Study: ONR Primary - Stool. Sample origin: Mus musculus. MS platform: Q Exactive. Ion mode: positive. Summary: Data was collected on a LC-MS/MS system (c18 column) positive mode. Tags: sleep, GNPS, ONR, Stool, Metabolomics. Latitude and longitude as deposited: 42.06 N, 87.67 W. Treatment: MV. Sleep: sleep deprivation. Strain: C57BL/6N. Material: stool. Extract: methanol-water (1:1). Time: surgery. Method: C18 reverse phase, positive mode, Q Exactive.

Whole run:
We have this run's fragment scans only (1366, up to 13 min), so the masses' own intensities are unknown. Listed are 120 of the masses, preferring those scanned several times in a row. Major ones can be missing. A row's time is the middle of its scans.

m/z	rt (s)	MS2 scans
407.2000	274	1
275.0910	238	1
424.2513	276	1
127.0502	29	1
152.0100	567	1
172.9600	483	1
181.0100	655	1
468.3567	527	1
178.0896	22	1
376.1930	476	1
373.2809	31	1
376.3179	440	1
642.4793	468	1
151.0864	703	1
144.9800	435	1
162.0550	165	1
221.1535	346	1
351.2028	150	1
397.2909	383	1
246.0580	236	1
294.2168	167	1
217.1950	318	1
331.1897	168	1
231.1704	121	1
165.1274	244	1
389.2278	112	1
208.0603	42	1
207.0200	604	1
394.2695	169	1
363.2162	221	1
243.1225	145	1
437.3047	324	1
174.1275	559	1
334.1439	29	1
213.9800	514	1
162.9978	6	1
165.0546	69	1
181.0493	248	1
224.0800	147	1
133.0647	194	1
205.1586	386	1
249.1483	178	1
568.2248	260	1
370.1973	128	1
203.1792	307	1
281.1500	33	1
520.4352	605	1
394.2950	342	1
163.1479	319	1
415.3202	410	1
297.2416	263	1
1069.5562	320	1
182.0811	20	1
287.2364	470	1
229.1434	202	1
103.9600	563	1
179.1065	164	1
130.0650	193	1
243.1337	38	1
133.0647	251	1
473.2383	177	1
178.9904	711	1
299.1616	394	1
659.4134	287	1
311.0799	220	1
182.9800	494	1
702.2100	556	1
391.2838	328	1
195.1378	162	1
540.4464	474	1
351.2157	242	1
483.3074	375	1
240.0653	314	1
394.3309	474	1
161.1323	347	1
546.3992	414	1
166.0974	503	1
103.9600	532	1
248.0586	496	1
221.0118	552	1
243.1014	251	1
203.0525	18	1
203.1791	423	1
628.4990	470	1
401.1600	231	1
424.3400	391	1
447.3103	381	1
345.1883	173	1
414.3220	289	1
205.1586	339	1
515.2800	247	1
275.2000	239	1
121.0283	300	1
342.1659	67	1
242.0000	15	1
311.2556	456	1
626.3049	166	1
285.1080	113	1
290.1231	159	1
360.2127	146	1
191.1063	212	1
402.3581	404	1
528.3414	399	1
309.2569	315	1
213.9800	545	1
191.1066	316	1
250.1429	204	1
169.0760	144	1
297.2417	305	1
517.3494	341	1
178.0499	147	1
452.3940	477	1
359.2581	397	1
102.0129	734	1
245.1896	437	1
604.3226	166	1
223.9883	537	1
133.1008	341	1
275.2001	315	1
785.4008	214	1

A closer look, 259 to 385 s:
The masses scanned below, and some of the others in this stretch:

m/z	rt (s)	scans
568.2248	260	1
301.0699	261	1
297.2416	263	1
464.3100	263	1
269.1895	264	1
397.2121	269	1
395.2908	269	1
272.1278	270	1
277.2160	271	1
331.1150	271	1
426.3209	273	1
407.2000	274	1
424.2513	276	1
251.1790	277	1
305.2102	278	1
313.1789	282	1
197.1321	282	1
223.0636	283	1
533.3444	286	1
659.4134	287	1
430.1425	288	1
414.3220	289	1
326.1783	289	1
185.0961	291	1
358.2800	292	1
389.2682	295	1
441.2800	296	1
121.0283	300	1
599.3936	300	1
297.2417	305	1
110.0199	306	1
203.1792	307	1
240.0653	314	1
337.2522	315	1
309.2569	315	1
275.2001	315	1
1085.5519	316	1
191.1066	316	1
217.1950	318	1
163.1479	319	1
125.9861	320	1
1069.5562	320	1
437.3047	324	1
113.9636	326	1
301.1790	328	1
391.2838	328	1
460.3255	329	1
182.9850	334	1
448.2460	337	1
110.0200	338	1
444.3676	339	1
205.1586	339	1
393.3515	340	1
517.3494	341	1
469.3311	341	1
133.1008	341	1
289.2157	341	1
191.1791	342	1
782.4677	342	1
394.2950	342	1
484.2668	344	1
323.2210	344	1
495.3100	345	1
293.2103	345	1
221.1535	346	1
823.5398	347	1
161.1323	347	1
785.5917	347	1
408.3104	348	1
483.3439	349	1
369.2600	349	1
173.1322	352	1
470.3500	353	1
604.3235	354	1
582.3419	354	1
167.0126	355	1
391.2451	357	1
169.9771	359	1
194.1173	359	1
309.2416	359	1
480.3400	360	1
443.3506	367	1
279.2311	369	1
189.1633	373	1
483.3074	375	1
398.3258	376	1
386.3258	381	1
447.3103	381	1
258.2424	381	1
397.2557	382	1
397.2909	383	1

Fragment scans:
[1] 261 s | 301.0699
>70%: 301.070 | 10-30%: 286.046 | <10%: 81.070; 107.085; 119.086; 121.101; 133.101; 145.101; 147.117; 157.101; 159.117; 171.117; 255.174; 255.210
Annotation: Composition C16H13O6+; not identified further. Estimated probability 0.92.
Fragment ions: 301.070: precursor; 286.046: C15H10O6+•

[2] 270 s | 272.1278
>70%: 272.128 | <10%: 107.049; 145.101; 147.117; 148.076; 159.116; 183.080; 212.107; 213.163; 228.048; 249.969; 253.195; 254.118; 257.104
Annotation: Composition C16H18NO3+; not identified further. Estimated probability 0.98.
Fragment ions: 272.128: precursor; 257.104: C15H15NO3+•; 254.118: C16H16NO2+ (loss of H2O); 212.107: C14H14NO+ (loss of C2H4O2); 183.080: C13H11O+ (loss of C3H7NO2); 159.116: C12H15+ (loss of C4H3NO3); 148.076: C9H10NO+ (loss of C7H8O2); 147.117: C11H15+ (loss of C5H3NO3); 145.101: C11H13+ (loss of C5H5NO3); 107.049: C7H7O+ (loss of C9H11NO2)

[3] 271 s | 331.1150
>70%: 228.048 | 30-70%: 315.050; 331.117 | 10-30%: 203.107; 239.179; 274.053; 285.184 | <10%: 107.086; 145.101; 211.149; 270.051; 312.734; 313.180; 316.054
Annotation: Fragments with one fitting formula: 145.101 C11H13+, 107.086 C8H11+. No confident formula. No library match.

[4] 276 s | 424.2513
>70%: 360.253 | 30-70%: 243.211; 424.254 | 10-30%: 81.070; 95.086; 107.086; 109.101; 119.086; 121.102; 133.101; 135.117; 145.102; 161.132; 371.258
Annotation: Likely formula C23H37NO4S ([M+H]+, ion C23H38NO4S+). Estimated probability 0.70.
Fragment ions: 424.254: precursor; 360.253: C22H34NO3+ (loss of CH4OS); 243.211: C18H27+ (loss of C5H11NO4S); 161.132: C12H17+; 145.102: C11H13+; 135.117: C10H15+; 133.101: C10H13+; 121.102: C9H13+; 119.086: C9H11+; 109.101: C8H13+; 107.086: C8H11+; 95.086: C7H11+; 81.070: C6H9+

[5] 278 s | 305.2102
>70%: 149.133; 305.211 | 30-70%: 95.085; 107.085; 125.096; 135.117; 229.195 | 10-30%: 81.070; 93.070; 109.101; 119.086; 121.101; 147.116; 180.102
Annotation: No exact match. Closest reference: FA 18:3;O ([M+H-H2O]+ 277.2162), shifted by +27.9949 (+CO). Ion formula C19H29O3+. The formula is firmer than the structure.
Fragment ions: 305.211: precursor; 149.133: C11H17+ (loss of C8H12O3); 147.116: C11H15+ (loss of C8H14O3); 135.117: C10H15+ (loss of C9H14O3); 125.096: C8H13O+ (loss of C11H16O2); 121.101: C9H13+ (loss of C10H16O3); 119.086: C9H11+ (loss of C10H18O3); 109.101: C8H13+ (loss of C11H16O3); 107.085: C8H11+ (loss of C11H18O3); 95.085: C7H11+; 93.070: C7H9+; 81.070: C6H9+

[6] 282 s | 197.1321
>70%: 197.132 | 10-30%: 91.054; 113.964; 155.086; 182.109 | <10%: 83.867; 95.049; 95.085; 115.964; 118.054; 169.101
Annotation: Composition C15H17+; not identified further. Another ion of the same compound would help confirm this. Estimated probability 0.92.
Fragment ions: 197.132: precursor; 182.109: C14H14+•; 169.101: C13H13+ (loss of C2H4); 155.086: C12H11+ (loss of C3H6); 95.085: C7H11+ (loss of C8H6); 91.054: C7H7+ (loss of C8H10)

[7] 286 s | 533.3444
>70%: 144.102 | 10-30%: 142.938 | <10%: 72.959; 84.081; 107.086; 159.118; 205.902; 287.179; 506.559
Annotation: Fragments with one fitting formula: 144.102 C7H14NO2+, 84.081 C5H10N+. No confident formula. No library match.

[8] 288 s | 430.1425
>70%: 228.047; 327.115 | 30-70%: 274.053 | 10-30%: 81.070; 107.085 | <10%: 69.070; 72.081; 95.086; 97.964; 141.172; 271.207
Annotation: Ranked ion formulas (unconfirmed): C21H24N3O5S+ 0.81. The first would be C21H23N3O5S as [M+H]+. If C21H24N3O5S+: assigned ions: 327.115 C18H19N2O2S+, 274.053 C14H12NO3S+, 228.047 C13H10NOS+, 107.085 C8H11+, 95.086 C7H11+, 81.070 C6H9+, 72.081 C4H10N+, 69.070 C5H9+. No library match.

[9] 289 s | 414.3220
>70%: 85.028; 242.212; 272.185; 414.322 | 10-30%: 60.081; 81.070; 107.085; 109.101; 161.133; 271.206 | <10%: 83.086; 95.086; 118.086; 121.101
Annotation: Fragments are those of a acylcarnitine. Mass fits CAR 16:1;O, C23H43NO5, as [M+H]+.
Fragment ions: 414.322: precursor; 272.185: C14H26NO4+ (loss of C9H18O); 242.212: C14H28NO2+ (loss of C9H16O3); 161.133: C12H17+; 121.101: C9H13+; 118.086: C5H12NO2+; 109.101: C8H13+; 107.085: C8H11+; 95.086: C7H11+; 85.028: C4H5O2+; 83.086: C6H11+; 81.070: C6H9+; 60.081: C3H10N+

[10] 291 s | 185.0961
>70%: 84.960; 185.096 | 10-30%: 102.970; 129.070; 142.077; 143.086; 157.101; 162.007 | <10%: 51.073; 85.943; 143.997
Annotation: Tentative composition C13H13O+. The call may need more than this one scan.

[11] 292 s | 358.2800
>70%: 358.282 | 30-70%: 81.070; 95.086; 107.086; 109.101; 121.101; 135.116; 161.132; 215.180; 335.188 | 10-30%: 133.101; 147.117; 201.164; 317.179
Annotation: Fragments with one fitting formula: 147.117 C11H15+, 135.116 C10H15+, 133.101 C10H13+, 121.101 C9H13+, 109.101 C8H13+, 107.086 C8H11+, 95.086 C7H11+, 81.070 C6H9+. No confident formula. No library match.

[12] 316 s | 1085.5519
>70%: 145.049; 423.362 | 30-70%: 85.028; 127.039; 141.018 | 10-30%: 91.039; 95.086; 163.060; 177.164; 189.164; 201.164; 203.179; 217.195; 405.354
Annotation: Likely formula C54H84O22 ([M+H]+, ion C54H85O22+). Estimated probability 0.72.
Candidates for C54H84O22 [M+H]+, with the chance of each: CC1=C(O)C(=O)CC(OC2CC(C)(C)CC3C4=CCC5C6(C)CCC(OC7OC(C(=O)O)C(O)C(O)C7OC7OC(CO)C(O)C(O)C7OC7OC(CO)C(O)C(O)C7O)C(C)(CO)C6CCC5(C)C4(C)CCC23C)O1 (0.23); CC1=C(O)C(=O)CC(OC23CCC(C)(C)CC2C2=CCC4C5(C)CCC(OC6OC(C(=O)O)C(O)C(O)C6OC6OC(CO)C(O)C(O)C6OC6OC(CO)C(O)C(O)C6O)C(C)(CO)C5CCC4(C)C2(C)CC3C)O1 (0.03); something else (0.74)
Fragment ions: 423.362: C30H47O+; 217.195: C16H25+; 203.179: C15H23+; 201.164: C15H21+; 189.164: C14H21+; 177.164: C13H21+; 163.060: C6H11O5+; 145.049: C6H9O4+; 141.018: C6H5O4+; 127.039: C6H7O3+; 95.086: C7H11+; 91.039: C3H7O3+; 85.028: C4H5O2+

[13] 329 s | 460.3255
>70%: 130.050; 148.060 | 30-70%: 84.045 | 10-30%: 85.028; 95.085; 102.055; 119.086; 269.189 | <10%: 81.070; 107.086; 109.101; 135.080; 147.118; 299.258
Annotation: Tentative composition C24H46NO7+. Estimated probability 0.62. Likely class: Carboxylic acids and derivatives.
Fragment ions: 299.258: C18H35O3+ (loss of C6H11NO4); 148.060: C5H10NO4+; 135.080: C9H11O+; 130.050: C5H8NO3+; 119.086: C9H11+; 109.101: C8H13+; 107.086: C8H11+; 102.055: C4H8NO2+; 95.085: C7H11+; 85.028: C4H5O2+; 84.045: C4H6NO+; 81.070: C6H9+

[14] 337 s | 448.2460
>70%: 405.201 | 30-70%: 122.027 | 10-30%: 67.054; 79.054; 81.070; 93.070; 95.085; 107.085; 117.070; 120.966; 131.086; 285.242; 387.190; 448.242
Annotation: Fragments with one fitting formula: 131.086 C10H11+, 117.070 C9H9+, 107.085 C8H11+, 95.085 C7H11+, 93.070 C7H9+, 81.070 C6H9+, 79.054 C6H7+, 67.054 C5H7+. No confident formula. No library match.

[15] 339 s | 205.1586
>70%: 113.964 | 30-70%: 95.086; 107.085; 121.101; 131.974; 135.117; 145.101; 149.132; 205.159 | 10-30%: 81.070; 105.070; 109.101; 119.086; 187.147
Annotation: Composition C14H21O+; not identified further. Estimated probability 0.99.
Fragment ions: 205.159: precursor; 187.147: C14H19+ (loss of H2O); 149.132: C11H17+ (loss of C3H4O); 145.101: C11H13+ (loss of C3H8O); 135.117: C10H15+ (loss of C4H6O); 121.101: C9H13+ (loss of C5H8O); 119.086: C9H11+ (loss of C5H10O); 109.101: C8H13+ (loss of C6H8O); 107.085: C8H11+ (loss of C6H10O); 105.070: C8H9+ (loss of C6H12O); 95.086: C7H11+ (loss of C7H10O); 81.070: C6H9+ (loss of C8H12O)

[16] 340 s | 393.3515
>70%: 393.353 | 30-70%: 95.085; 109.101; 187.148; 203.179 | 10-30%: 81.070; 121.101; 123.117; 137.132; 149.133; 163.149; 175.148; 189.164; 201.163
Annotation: Tentative composition C29H45+. Estimated probability 0.86.
Fragment ions: 393.353: precursor; 203.179: C15H23+ (loss of C14H22); 201.163: C15H21+ (loss of C14H24); 189.164: C14H21+; 187.148: C14H19+; 175.148: C13H19+; 163.149: C12H19+; 149.133: C11H17+; 137.132: C10H17+; 123.117: C9H15+; 121.101: C9H13+; 109.101: C8H13+; 95.085: C7H11+; 81.070: C6H9+

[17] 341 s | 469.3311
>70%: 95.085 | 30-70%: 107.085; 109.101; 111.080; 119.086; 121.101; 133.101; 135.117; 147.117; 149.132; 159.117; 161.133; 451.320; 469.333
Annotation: Precursor loses H2O to 451.320. Fragments with one fitting formula: 161.133 C12H17+, 159.117 C12H15+, 149.132 C11H17+, 147.117 C11H15+, 135.117 C10H15+, 133.101 C10H13+, 121.101 C9H13+, 119.086 C9H11+, 111.080 C7H11O+, 109.101 C8H13+, 107.085 C8H11+, 95.085 C7H11+. No confident formula. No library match.

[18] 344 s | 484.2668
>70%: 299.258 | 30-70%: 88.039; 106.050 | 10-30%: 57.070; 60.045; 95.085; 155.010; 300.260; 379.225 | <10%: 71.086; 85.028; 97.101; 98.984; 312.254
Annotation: A weak lead: LPS 15:0, C21H42NO9P, [M+H]+. Estimated probability 0.60.
Fragment ions: 379.225: C18H36O6P+ (loss of C3H7NO3); 312.254: C18H34NO3+ (loss of C3H9O6P); 299.258: C18H35O3+ (loss of C3H8NO6P); 155.010: C3H8O5P+; 106.050: C3H8NO3+; 98.984: H4O4P+; 97.101: C7H13+; 95.085: C7H11+; 88.039: C3H6NO2+; 85.028: C4H5O2+; 71.086: C5H11+; 60.045: C2H6NO+; 57.070: C4H9+

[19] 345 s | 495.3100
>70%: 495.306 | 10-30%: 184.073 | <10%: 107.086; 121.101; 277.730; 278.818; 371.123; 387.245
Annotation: Fragments with one fitting formula: 121.101 C9H13+, 107.086 C8H11+. No confident formula. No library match.

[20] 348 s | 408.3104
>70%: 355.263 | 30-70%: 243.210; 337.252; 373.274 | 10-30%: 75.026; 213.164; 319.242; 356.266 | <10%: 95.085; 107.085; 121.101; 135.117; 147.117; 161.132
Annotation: Tentatively 7alpha-hydroxy-3-oxo-5beta-cholan-24-oate, CC(CCC(=O)O)C1CCC2C3C(O)CC4CC(=O)CCC4(C)C3CCC12C or a related isomer (C24H38O4, [M+NH4]+). Estimated probability 0.66.
Candidates for C24H38O4 [M+NH4]+, with the chance of each: 7alpha-hydroxy-3-oxo-5beta-cholan-24-oate, CC(CCC(=O)O)C1CCC2C3C(O)CC4CC(=O)CCC4(C)C3CCC12C (0.40); 12alpha-hydroxy-3-oxo-5beta-cholan-24-oate, CC(CCC(=O)O)C1CCC2C3CCC4CC(=O)CCC4(C)C3CC(O)C12C (0.24); 3beta-Hydroxy-11-oxo-5beta-cholan-24-oic Acid, CC(CCC(=O)O)C1CCC2C3CCC4CC(O)CCC4(C)C3C(=O)CC12C (0.06); CC(CCC(=O)O)C1CCC2C3CC(=O)C4CC(O)CCC4(C)C3CCC12C (0.05); something else (0.25)
Fragment ions: 373.274: C24H37O3+ (loss of H2O + NH3); 355.263: C24H35O2+ (loss of 2 H2O + NH3); 337.252: C24H33O+; 319.242: C24H31+; 243.210: C18H27+ (loss of C6H15NO4); 213.164: C16H21+; 161.132: C12H17+; 147.117: C11H15+; 135.117: C10H15+; 121.101: C9H13+; 107.085: C8H11+; 95.085: C7H11+

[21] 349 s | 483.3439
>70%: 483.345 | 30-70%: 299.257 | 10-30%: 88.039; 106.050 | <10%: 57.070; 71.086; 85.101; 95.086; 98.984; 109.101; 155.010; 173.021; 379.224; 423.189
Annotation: Fragments with one fitting formula: 106.050 C3H8NO3+, 95.086 C7H11+, 88.039 C3H6NO2+, 71.086 C5H11+, 57.070 C4H9+. No confident formula. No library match.

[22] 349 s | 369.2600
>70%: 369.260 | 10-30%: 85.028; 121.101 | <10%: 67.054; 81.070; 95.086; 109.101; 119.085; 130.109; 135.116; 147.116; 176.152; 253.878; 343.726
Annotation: Fragments with one fitting formula: 147.116 C11H15+, 135.116 C10H15+, 121.101 C9H13+, 109.101 C8H13+, 95.086 C7H11+, 85.028 C4H5O2+, 81.070 C6H9+, 67.054 C5H7+. No confident formula. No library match.

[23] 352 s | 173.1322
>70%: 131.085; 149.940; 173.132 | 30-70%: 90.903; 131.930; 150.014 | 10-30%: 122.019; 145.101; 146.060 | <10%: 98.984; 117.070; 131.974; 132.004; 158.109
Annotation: Tentative composition C13H17+. Some main peaks are unassigned, so the spectrum may be mixed.

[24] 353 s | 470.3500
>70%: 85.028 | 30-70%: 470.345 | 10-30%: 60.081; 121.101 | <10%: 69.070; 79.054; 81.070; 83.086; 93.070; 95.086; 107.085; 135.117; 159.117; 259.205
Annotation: Fragments with one fitting formula: 159.117 C12H15+, 135.117 C10H15+, 121.101 C9H13+, 107.085 C8H11+, 95.086 C7H11+, 93.070 C7H9+, 85.028 C4H5O2+, 83.086 C6H11+, 81.070 C6H9+, 69.070 C5H9+, 60.081 C3H10N+. No confident formula. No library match.

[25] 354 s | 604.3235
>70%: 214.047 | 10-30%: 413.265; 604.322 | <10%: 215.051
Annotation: Tentative composition C34H47NNaO7+. Estimated probability 0.64.
Candidates for C34H47NO7 [M+Na]+, with the chance of each: CC(CCC(=O)O)C1CCC2C3C(O)CC4CC(OC(=O)CC5C(=O)Nc6ccccc65)CCC4(C)C3CC(O)C12C (in silico) (0.23); something else (0.77)
Fragment ions: 604.322: precursor; 413.265: C24H38NaO4+ (loss of C10H9NO3); 214.047: C10H9NNaO3+

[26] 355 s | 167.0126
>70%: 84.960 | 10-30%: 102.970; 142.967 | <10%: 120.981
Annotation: Likely inorganic or metal-containing ion. Estimated probability 0.80.

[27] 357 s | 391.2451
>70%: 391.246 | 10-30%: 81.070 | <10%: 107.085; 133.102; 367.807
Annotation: Tentative composition C21H36NaO5+. Estimated probability 0.52.
Fragment ions: 391.246: precursor; 133.102: C10H13+; 107.085: C8H11+; 81.070: C6H9+

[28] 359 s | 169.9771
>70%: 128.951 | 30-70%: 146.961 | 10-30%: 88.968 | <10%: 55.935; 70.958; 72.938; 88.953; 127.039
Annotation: Likely inorganic or metal-containing ion. Estimated probability 0.80.

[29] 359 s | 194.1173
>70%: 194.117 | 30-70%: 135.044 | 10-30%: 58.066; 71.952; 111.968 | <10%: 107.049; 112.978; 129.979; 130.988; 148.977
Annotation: Likely formula C11H16NO2 ([M]+, ion C11H16NO2+). Estimated probability 0.80.
Candidates for C11H16NO2 [M]+, with the chance of each: (4-carboxyphenyl)methyl-trimethylazanium, C[N+](C)(C)Cc1ccc(C(=O)O)cc1 (0.48); (3-carboxyphenyl)methyl-trimethylazanium, C[N+](C)(C)Cc1cccc(C(=O)O)c1 (0.03); something else (0.49)
Fragment ions: 194.117: precursor; 135.044: C8H7O2+ (loss of C3H9N); 107.049: C7H7O+ (loss of C4H9NO); 58.066: C3H8N+ (loss of C8H8O2)

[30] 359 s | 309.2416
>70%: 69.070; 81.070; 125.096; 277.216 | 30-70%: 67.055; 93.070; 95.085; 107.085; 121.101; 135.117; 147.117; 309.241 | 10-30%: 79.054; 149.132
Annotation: A weak lead: FA 18:3;O methyl ester, C19H32O3, [M+H]+. Estimated probability 0.62.
Fragment ions: 309.241: precursor; 277.216: C18H29O2+ (loss of CH4O); 149.132: C11H17+ (loss of C8H16O3); 147.117: C11H15+ (loss of C8H18O3); 135.117: C10H15+ (loss of C9H18O3); 125.096: C8H13O+ (loss of C11H20O2); 121.101: C9H13+ (loss of C10H20O3); 107.085: C8H11+; 95.085: C7H11+; 93.070: C7H9+; 81.070: C6H9+; 79.054: C6H7+; 69.070: C5H9+; 67.055: C5H7+

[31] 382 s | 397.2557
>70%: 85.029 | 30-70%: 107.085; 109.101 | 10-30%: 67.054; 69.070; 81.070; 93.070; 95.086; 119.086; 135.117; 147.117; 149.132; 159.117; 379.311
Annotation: Fragments with one fitting formula: 159.117 C12H15+, 149.132 C11H17+, 147.117 C11H15+, 135.117 C10H15+, 119.086 C9H11+, 109.101 C8H13+, 107.085 C8H11+, 95.086 C7H11+, 93.070 C7H9+, 85.029 C4H5O2+, 81.070 C6H9+, 69.070 C5H9+, 67.054 C5H7+. Ranked ion formulas (unconfirmed): C20H38NaO6+ 0.09. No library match.

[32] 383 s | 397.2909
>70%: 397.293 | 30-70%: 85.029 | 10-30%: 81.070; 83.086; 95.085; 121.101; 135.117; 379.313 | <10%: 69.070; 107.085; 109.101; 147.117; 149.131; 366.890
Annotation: Fragments with one fitting formula: 147.117 C11H15+, 135.117 C10H15+, 121.101 C9H13+, 109.101 C8H13+, 107.085 C8H11+, 95.085 C7H11+, 85.029 C4H5O2+, 83.086 C6H11+, 81.070 C6H9+, 69.070 C5H9+. No confident formula. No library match.

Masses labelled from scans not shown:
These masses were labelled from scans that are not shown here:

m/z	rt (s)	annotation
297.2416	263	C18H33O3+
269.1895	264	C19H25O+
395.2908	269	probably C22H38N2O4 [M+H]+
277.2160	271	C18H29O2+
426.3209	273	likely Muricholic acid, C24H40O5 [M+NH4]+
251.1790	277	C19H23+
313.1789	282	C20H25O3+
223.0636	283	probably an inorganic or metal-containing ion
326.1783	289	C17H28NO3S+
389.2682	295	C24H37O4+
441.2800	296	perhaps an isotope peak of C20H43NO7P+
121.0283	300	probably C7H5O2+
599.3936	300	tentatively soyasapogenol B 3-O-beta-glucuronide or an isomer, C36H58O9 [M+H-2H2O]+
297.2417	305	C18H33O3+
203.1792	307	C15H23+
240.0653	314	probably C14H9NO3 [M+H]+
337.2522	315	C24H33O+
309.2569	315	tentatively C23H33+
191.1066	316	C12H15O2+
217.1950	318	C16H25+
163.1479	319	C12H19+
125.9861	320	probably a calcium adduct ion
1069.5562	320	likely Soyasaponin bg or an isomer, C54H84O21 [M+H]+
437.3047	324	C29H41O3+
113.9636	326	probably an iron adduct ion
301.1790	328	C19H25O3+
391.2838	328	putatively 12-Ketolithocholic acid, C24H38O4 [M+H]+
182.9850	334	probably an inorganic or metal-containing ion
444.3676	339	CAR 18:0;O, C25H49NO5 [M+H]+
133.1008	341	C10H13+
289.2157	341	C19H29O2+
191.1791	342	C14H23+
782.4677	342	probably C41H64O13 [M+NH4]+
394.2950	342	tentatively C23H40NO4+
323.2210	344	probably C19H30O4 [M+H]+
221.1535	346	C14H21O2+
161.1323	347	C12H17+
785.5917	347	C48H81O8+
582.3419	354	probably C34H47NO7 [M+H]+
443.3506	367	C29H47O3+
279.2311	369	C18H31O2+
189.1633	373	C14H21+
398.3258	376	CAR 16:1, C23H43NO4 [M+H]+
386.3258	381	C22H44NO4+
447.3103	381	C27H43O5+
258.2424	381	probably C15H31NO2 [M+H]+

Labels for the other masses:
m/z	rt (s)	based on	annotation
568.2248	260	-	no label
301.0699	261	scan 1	C16H13O6+
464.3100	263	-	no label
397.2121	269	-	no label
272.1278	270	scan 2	C16H18NO3+
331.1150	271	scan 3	no label
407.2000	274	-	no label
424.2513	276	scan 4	probably C23H37NO4S [M+H]+
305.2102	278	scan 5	C19H29O3+
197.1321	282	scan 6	probably C15H17+
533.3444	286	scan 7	no label
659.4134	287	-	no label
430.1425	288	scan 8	no label
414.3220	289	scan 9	CAR 16:1;O, C23H43NO5 [M+H]+
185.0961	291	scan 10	tentatively C13H13O+
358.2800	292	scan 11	no label
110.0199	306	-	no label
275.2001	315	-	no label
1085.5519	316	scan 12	probably C54H84O22 [M+H]+
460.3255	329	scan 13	tentatively C24H46NO7+
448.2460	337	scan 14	no label
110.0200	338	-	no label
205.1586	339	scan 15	C14H21O+
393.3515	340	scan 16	tentatively C29H45+
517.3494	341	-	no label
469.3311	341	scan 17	no label
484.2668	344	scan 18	tentatively LPS 15:0, C21H42NO9P [M+H]+
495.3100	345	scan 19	no label
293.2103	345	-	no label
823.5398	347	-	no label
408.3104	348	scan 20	tentatively 7alpha-hydroxy-3-oxo-5beta-cholan-24-oate or an isomer, C24H38O4 [M+NH4]+
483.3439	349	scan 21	no label
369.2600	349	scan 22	no label
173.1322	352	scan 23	tentatively C13H17+ (the spectrum may be mixed)
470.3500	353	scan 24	no label
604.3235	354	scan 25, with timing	probably [M+Na]+ of the molecule that gives 582.3419 (C34H47NO7)
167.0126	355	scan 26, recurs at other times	probably an inorganic or metal-containing ion (perhaps background, or a peak's tail)
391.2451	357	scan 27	tentatively C21H36NaO5+
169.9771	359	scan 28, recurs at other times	probably an inorganic or metal-containing ion (perhaps background, or a peak's tail)
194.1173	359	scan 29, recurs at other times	probably C11H16NO2 [M]+ (perhaps background, or a peak's tail)
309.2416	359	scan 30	tentatively FA 18:3;O methyl ester, C19H32O3 [M+H]+
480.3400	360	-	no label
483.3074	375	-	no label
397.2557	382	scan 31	no label
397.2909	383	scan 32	no label

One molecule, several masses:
- At 354 s, 2 masses probably come from one molecule, C34H47NO7: 582.3419 [M+H]+ and 604.3235 [M+Na]+.